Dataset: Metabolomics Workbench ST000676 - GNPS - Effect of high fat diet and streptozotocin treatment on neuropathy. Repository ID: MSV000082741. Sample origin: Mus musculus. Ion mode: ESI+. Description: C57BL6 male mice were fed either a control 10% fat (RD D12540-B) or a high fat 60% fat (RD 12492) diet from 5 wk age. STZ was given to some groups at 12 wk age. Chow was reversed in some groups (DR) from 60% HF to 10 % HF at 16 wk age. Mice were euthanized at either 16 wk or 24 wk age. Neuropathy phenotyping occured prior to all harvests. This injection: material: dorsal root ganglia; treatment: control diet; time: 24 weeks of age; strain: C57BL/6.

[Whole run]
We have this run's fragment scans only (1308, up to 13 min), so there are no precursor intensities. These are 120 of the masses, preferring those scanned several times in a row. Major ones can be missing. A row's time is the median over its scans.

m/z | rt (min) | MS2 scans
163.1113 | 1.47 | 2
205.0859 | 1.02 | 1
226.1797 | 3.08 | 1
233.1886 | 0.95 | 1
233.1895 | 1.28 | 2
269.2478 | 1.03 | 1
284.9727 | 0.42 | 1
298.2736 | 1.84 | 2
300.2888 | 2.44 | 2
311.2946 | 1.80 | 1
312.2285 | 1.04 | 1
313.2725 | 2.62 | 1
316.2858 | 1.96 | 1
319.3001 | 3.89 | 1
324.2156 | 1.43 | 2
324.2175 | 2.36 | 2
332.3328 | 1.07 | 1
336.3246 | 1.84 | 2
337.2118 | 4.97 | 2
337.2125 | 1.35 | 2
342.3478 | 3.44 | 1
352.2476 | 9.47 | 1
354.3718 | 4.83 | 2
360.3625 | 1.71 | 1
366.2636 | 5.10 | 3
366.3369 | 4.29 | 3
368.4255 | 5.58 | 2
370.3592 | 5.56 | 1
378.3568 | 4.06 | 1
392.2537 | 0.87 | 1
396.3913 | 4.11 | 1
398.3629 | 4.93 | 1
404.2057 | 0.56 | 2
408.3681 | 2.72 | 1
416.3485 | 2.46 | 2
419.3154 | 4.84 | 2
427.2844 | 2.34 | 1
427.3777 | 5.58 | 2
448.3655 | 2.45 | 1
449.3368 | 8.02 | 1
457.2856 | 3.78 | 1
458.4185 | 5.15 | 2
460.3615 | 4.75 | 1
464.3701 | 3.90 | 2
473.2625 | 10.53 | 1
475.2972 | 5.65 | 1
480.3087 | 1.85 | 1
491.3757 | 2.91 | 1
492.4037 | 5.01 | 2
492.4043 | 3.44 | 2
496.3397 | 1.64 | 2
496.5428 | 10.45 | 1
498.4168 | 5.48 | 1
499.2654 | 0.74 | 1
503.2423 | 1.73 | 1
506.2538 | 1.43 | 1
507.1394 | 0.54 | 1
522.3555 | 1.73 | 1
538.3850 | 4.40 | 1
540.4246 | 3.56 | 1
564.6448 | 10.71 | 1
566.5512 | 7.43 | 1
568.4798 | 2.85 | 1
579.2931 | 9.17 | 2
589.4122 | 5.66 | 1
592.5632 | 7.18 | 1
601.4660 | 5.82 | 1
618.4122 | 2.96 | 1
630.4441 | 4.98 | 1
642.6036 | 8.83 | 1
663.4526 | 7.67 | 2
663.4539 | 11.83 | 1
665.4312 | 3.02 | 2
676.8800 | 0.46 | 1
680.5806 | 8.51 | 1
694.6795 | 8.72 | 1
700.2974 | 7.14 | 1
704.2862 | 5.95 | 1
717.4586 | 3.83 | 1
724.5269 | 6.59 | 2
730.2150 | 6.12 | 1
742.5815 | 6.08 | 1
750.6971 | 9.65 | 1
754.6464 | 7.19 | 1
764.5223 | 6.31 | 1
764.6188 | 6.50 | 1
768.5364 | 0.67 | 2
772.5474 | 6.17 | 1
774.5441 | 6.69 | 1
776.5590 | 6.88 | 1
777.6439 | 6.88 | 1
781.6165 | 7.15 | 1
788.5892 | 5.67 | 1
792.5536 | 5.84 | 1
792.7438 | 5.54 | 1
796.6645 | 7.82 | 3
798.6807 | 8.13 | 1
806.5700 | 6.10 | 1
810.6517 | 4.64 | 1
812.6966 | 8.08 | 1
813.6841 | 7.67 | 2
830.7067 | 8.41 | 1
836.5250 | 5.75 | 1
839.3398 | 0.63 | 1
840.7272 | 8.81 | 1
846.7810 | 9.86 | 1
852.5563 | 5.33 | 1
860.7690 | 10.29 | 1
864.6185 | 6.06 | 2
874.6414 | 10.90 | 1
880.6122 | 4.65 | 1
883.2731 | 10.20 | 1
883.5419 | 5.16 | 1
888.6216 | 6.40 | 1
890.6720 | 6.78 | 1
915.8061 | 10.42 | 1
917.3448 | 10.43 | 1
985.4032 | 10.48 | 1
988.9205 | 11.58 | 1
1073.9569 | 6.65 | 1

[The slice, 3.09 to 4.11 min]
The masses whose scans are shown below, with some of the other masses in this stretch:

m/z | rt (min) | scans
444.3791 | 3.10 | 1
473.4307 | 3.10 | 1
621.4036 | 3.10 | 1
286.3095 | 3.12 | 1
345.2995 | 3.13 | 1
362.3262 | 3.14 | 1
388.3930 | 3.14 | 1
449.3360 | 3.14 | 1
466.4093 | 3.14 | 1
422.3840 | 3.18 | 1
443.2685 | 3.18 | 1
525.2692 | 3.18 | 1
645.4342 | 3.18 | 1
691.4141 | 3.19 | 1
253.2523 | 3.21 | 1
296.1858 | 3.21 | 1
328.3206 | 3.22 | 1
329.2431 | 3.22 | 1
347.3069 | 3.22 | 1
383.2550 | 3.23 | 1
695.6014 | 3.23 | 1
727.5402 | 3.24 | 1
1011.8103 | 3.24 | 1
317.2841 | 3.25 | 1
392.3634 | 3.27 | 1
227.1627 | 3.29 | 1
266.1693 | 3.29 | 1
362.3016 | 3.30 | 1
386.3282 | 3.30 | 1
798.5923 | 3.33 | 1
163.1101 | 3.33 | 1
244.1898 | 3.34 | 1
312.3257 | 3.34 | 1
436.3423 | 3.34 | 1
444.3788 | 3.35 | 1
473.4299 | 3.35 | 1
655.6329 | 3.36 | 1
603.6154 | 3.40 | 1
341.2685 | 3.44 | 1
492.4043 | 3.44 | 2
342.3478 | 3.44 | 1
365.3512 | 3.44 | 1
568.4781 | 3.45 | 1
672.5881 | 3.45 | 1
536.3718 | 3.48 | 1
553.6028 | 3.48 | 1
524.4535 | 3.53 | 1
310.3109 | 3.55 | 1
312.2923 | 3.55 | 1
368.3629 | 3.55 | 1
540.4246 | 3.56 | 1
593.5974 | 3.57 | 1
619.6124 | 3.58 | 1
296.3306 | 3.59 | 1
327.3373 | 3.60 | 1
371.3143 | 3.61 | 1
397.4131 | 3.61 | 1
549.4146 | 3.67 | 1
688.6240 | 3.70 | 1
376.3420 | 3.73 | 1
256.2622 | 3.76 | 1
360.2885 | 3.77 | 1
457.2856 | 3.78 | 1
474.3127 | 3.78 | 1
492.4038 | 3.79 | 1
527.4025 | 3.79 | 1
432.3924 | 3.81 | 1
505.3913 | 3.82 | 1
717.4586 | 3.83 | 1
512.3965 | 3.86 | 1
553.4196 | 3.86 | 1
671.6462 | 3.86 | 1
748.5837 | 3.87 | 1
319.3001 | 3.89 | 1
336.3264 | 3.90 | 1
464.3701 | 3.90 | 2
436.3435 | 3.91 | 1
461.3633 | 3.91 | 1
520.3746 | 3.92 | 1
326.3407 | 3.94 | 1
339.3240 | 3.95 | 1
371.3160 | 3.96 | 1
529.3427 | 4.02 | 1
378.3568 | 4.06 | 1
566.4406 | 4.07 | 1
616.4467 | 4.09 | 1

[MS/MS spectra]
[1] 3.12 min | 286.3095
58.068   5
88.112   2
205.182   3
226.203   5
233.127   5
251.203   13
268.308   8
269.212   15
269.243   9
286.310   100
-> By mass alone: 88.112 C5H14N+.

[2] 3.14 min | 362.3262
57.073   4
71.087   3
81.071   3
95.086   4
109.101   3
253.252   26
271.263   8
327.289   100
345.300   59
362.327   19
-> Mass differences fit NH3 to 345.300, H2O + NH3 to 327.289. Assigned ions: 345.300 C20H41O4+, 327.289 C20H39O3+, 253.252 C17H33O+. Probably MG 17:0, C20H40O4, as [M+NH4]+.

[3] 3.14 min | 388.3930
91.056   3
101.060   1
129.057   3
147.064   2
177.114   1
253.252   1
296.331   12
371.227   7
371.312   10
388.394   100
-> [M]+ of C27H50N; probably N-Benzyldimethylstearyl ammonium, CCCCCCCCCCCCCCCCCC[N+](C)(C)Cc1ccccc1 or a near isomer.

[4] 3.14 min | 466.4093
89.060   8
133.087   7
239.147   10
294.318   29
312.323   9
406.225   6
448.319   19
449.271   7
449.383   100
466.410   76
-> Mass differences fit NH3 to 449.383. [M+NH4]+ of C25H52O6; a weak lead is CCCCCCCCCCCCCCCOCCOCCOCCOCCOCCO or something close to it. Class: Organooxygen compounds. This scan alone may not settle the call.

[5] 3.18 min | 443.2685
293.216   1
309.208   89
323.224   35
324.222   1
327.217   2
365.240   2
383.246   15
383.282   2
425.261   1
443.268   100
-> Mass differences fit C2H4O2 to 383.246. Formula candidates: C21H39N4O4S+, score 0.30.

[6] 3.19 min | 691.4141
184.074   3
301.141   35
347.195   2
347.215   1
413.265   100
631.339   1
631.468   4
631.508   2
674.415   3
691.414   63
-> Peaks explained: 413.265 C24H38NaO4+, 301.141 C16H22NaO4+. C40H60NaO8+; most likely C40H60O8 as [M+Na]+. No structure assigned.

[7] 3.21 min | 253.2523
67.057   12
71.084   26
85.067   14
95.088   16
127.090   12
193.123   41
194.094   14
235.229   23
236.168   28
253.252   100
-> Ion formula probably C17H33O+. This scan alone may not settle the call.

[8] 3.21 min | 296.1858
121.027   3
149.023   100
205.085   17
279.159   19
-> Mass differences fit NH3 to 279.159. Assigned ions: 279.159 C16H23O4+, 149.023 C8H5O3+. [M+NH4]+ of C16H22O4; a weak lead is Dibutyl phthalate, CCCCOC(=O)c1ccccc1C(=O)OCCCC or something close to it. Class: Benzene and substituted derivatives.

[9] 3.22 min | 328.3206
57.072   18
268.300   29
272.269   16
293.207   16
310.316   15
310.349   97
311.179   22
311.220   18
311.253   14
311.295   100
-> Mass differences fit NH3 to 311.295, C2H4O2 to 268.300. Fragment formulas: 311.295 C20H39O2+, 268.300 C18H38N+. Composition C20H42NO2+; not identified further.

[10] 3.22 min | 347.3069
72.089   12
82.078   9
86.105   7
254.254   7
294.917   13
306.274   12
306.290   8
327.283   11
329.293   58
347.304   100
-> Formula candidates: C22H39N2O+, score 0.38.

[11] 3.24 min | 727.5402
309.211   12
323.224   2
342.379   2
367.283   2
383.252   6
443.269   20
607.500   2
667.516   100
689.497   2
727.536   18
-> Formula candidates: C40H76N2O7P+, score 0.08.

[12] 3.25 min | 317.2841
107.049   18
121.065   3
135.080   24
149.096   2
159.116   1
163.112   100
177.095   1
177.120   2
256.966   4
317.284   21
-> Peaks explained: 163.112 C11H15O+, 135.080 C9H11O+, 107.049 C7H7O+. Ion formula probably C22H37O+.

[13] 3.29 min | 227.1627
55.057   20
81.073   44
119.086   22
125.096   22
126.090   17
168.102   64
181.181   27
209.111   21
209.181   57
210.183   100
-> No confident match or formula.

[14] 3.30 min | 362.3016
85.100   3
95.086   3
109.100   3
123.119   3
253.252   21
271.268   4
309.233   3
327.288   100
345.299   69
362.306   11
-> Ion formula probably C21H41NNaO2+. Another ion of the same compound would help confirm this.

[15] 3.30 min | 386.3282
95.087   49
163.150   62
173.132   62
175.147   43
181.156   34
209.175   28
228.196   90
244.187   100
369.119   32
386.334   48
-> Ion formula probably C22H44NO4+. This scan alone may not settle the call.

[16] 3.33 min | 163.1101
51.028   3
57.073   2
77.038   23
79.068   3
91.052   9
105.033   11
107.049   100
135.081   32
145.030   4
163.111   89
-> By mass alone: 135.081 C9H11O+, 77.038 C6H5+.

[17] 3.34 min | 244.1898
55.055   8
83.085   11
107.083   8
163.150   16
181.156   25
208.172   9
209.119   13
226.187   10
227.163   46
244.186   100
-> Mass differences fit NH3 to 227.163. By mass alone: 83.085 C6H11+, 55.055 C4H7+.

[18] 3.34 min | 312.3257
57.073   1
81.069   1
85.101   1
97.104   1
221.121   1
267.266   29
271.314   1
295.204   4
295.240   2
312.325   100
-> Ion formula probably C20H42NO+. The call may need more than this one scan.

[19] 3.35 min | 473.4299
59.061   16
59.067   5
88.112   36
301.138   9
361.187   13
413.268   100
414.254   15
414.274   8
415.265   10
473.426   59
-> By mass alone: 88.112 C5H14N+, 59.061 C2H7N2+.

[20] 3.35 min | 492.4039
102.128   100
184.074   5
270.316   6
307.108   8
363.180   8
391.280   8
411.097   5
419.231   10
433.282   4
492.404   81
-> Ion formula probably C30H54NO4+. This scan alone may not settle the call.

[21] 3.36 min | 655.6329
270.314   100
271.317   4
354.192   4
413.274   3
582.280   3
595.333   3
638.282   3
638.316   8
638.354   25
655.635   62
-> Ion formula probably C40H83N2O4+. Another ion of the same compound would help confirm this.

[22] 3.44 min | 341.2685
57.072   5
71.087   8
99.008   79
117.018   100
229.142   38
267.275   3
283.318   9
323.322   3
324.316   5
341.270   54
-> C20H37O4+; most likely C20H36O4 as [M+H]+. No structure assigned. This scan alone may not settle the call.

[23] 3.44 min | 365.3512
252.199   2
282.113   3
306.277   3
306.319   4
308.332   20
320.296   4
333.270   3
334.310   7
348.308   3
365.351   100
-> Mass differences fit CH5N to 334.310, C3H9N to 306.277. Formula candidates: C23H45N2O+, score 0.19.

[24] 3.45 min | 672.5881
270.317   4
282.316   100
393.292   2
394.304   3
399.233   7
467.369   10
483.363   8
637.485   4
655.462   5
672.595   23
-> Formula candidates: C43H78NO4+, score 0.09.

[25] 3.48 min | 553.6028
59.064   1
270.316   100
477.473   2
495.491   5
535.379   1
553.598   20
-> Formula candidates: C36H77N2O+, score 0.16.

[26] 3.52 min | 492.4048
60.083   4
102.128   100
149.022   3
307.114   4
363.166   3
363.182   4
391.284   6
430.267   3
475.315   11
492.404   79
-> Ion formula probably C30H54NO4+. This scan alone may not settle the call.

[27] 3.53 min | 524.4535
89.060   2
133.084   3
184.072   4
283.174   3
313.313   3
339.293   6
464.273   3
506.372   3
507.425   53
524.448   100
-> Unassigned.

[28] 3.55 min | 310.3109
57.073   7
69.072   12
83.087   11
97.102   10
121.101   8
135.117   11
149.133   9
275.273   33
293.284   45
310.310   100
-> Mass differences fit NH3 to 293.284, H2O + NH3 to 275.273. Fragments: 293.284 C20H37O+, 275.273 C20H35+, 149.133 C11H17+, 135.117 C10H15+, 121.101 C9H13+, 97.102 C7H13+. Probably FA 20:1 amide, C20H39NO, as [M+H]+.

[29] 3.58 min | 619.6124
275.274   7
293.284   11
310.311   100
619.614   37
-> Comes out with scan 28, and the two masses fit one molecule, C20H39NO, as [M+H]+ there and [2M+H]+ here. That would make the ion C40H79N2O2+.

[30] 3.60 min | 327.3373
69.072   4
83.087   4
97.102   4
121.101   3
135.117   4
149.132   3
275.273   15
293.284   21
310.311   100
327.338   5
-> Elutes with scan 28, and together they fit one molecule, C20H39NO, as [M+H]+ there and [M+NH4]+ here. So this ion is probably C20H43N2O+.

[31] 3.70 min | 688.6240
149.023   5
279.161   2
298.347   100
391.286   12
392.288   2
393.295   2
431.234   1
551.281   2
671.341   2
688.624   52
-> Formula candidates: C44H82NO4+, score 0.84. Under C44H82NO4+: assigned product ions: 391.286 C24H39O4+, 298.347 C20H44N+.

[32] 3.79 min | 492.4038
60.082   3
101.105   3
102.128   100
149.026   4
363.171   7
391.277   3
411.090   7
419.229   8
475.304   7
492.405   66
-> Ion formula probably C30H54NO4+. This scan alone may not settle the call.

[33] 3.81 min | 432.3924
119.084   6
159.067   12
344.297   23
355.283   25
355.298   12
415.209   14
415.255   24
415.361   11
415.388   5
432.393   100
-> Not annotated.

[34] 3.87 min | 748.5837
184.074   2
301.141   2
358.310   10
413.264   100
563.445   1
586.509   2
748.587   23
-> Formula candidates: C41H83NO8P+, score 0.81. The first would be C41H82NO8P as [M+H]+.

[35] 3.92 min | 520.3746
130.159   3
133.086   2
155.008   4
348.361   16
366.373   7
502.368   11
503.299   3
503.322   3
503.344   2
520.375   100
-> A weak lead: LPE O-22:2, C27H54NO6P, [M+H]+.

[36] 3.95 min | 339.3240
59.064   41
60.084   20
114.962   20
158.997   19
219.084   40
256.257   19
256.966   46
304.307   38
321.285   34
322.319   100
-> No confident match or formula.

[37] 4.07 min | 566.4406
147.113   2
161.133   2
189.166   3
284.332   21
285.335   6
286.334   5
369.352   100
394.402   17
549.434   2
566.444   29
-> Fragment formulas: 369.352 C27H45+, 284.332 C19H42N+. Ion formula probably C33H60NO6+.

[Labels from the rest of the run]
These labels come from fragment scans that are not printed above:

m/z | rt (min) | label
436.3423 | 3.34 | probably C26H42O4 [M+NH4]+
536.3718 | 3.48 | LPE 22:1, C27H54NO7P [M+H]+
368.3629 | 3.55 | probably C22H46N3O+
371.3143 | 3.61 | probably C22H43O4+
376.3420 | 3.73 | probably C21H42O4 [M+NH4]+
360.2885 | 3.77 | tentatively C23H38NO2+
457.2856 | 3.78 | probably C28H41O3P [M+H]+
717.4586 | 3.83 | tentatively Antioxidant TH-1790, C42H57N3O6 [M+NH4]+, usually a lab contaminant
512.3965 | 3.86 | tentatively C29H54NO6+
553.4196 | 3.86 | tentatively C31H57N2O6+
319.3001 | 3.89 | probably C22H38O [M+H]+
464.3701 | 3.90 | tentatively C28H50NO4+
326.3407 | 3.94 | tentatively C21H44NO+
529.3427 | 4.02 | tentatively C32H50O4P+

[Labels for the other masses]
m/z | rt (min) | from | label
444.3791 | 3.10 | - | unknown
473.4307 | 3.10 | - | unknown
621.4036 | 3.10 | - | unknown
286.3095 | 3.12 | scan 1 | unknown
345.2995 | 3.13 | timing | probably [M+H]+ of the molecule that gives 362.3262 (likely MG 17:0)
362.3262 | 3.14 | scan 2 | likely MG 17:0, C20H40O4 [M+NH4]+
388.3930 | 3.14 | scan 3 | likely N-Benzyldimethylstearyl ammonium or an isomer, C27H50N [M]+, usually a lab contaminant
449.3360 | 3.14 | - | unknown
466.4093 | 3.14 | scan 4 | tentatively CCCCCCCCCCCCCCCOCCOCCOCCOCCOCCO or an isomer, C25H52O6 [M+NH4]+, usually a lab contaminant
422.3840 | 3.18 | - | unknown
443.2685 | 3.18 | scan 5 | unknown
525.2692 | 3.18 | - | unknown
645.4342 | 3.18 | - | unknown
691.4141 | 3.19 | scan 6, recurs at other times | probably C40H60O8 [M+Na]+ (perhaps background, or a peak's tail)
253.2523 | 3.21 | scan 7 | tentatively C17H33O+
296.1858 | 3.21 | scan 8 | tentatively Dibutyl phthalate or an isomer, C16H22O4 [M+NH4]+, usually a lab contaminant
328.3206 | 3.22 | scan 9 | probably C20H42NO2+
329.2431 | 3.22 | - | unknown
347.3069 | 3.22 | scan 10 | unknown
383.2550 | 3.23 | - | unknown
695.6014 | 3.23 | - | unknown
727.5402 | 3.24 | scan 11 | unknown
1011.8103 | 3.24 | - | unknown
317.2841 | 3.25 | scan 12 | tentatively C22H37O+
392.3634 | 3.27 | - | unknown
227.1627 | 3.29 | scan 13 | unknown
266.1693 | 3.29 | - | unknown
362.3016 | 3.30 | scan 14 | tentatively C21H41NNaO2+
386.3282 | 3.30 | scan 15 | tentatively C22H44NO4+
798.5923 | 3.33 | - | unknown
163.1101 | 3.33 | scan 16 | unknown
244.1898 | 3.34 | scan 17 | unknown
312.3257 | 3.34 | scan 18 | tentatively C20H42NO+
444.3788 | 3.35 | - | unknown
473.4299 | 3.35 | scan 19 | unknown
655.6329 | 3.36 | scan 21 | tentatively C40H83N2O4+
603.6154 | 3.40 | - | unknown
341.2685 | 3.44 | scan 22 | probably C20H36O4 [M+H]+
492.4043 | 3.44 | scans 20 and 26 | tentatively C30H54NO4+
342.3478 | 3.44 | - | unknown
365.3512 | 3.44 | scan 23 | unknown
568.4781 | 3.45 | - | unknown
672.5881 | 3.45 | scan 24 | unknown
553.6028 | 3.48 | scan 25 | unknown
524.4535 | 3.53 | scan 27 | unknown
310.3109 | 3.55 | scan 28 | likely FA 20:1 amide, C20H39NO [M+H]+
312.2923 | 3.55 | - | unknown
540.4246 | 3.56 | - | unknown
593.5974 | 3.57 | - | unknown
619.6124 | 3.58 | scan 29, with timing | probably [2M+H]+ of the molecule that gives 310.3109 (likely FA 20:1 amide)
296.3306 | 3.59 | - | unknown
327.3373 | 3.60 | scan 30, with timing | probably [M+NH4]+ of the molecule that gives 310.3109 (likely FA 20:1 amide)
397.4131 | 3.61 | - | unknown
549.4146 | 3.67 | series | probably a PEG-type polymer or detergent, in a series 44.026 Da apart in neutral mass
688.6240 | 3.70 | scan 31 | unknown
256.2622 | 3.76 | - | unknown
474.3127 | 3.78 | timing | probably [M+NH4]+ of the molecule that gives 457.2856 (C28H41O3P)
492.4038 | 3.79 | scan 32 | tentatively C30H54NO4+
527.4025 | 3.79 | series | probably a PEG-type polymer or detergent, in a series 44.026 Da apart in neutral mass
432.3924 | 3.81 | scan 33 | unknown
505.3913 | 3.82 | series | probably a PEG-type polymer or detergent, in a series 44.026 Da apart in neutral mass
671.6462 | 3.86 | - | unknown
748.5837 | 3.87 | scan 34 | unknown
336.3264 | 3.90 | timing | probably [M+NH4]+ of the molecule that gives 319.3001 (C22H38O)
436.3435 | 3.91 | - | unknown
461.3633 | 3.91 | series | probably a PEG-type polymer or detergent, in a series 44.026 Da apart in neutral mass
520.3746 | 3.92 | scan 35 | tentatively LPE O-22:2, C27H54NO6P [M+H]+
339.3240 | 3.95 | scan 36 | unknown
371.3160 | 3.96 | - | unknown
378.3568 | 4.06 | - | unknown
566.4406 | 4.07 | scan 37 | tentatively C33H60NO6+
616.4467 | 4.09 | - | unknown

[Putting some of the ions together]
- At 3.14 min, 2 masses probably come from one molecule, likely MG 17:0 (C20H40O4): 362.3262 [M+NH4]+ and 345.2995 [M+H]+.
- At 3.55 min, 3 masses probably come from one molecule, likely FA 20:1 amide (C20H39NO): 310.3109 [M+H]+, 327.3373 [M+NH4]+ and 619.6124 [2M+H]+.
- At 3.78 min, 2 masses probably come from one molecule, C28H41O3P: 457.2856 [M+H]+ and 474.3127 [M+NH4]+.
- At 3.89 min, 2 masses probably come from one molecule, C22H38O: 319.3001 [M+H]+ and 336.3264 [M+NH4]+.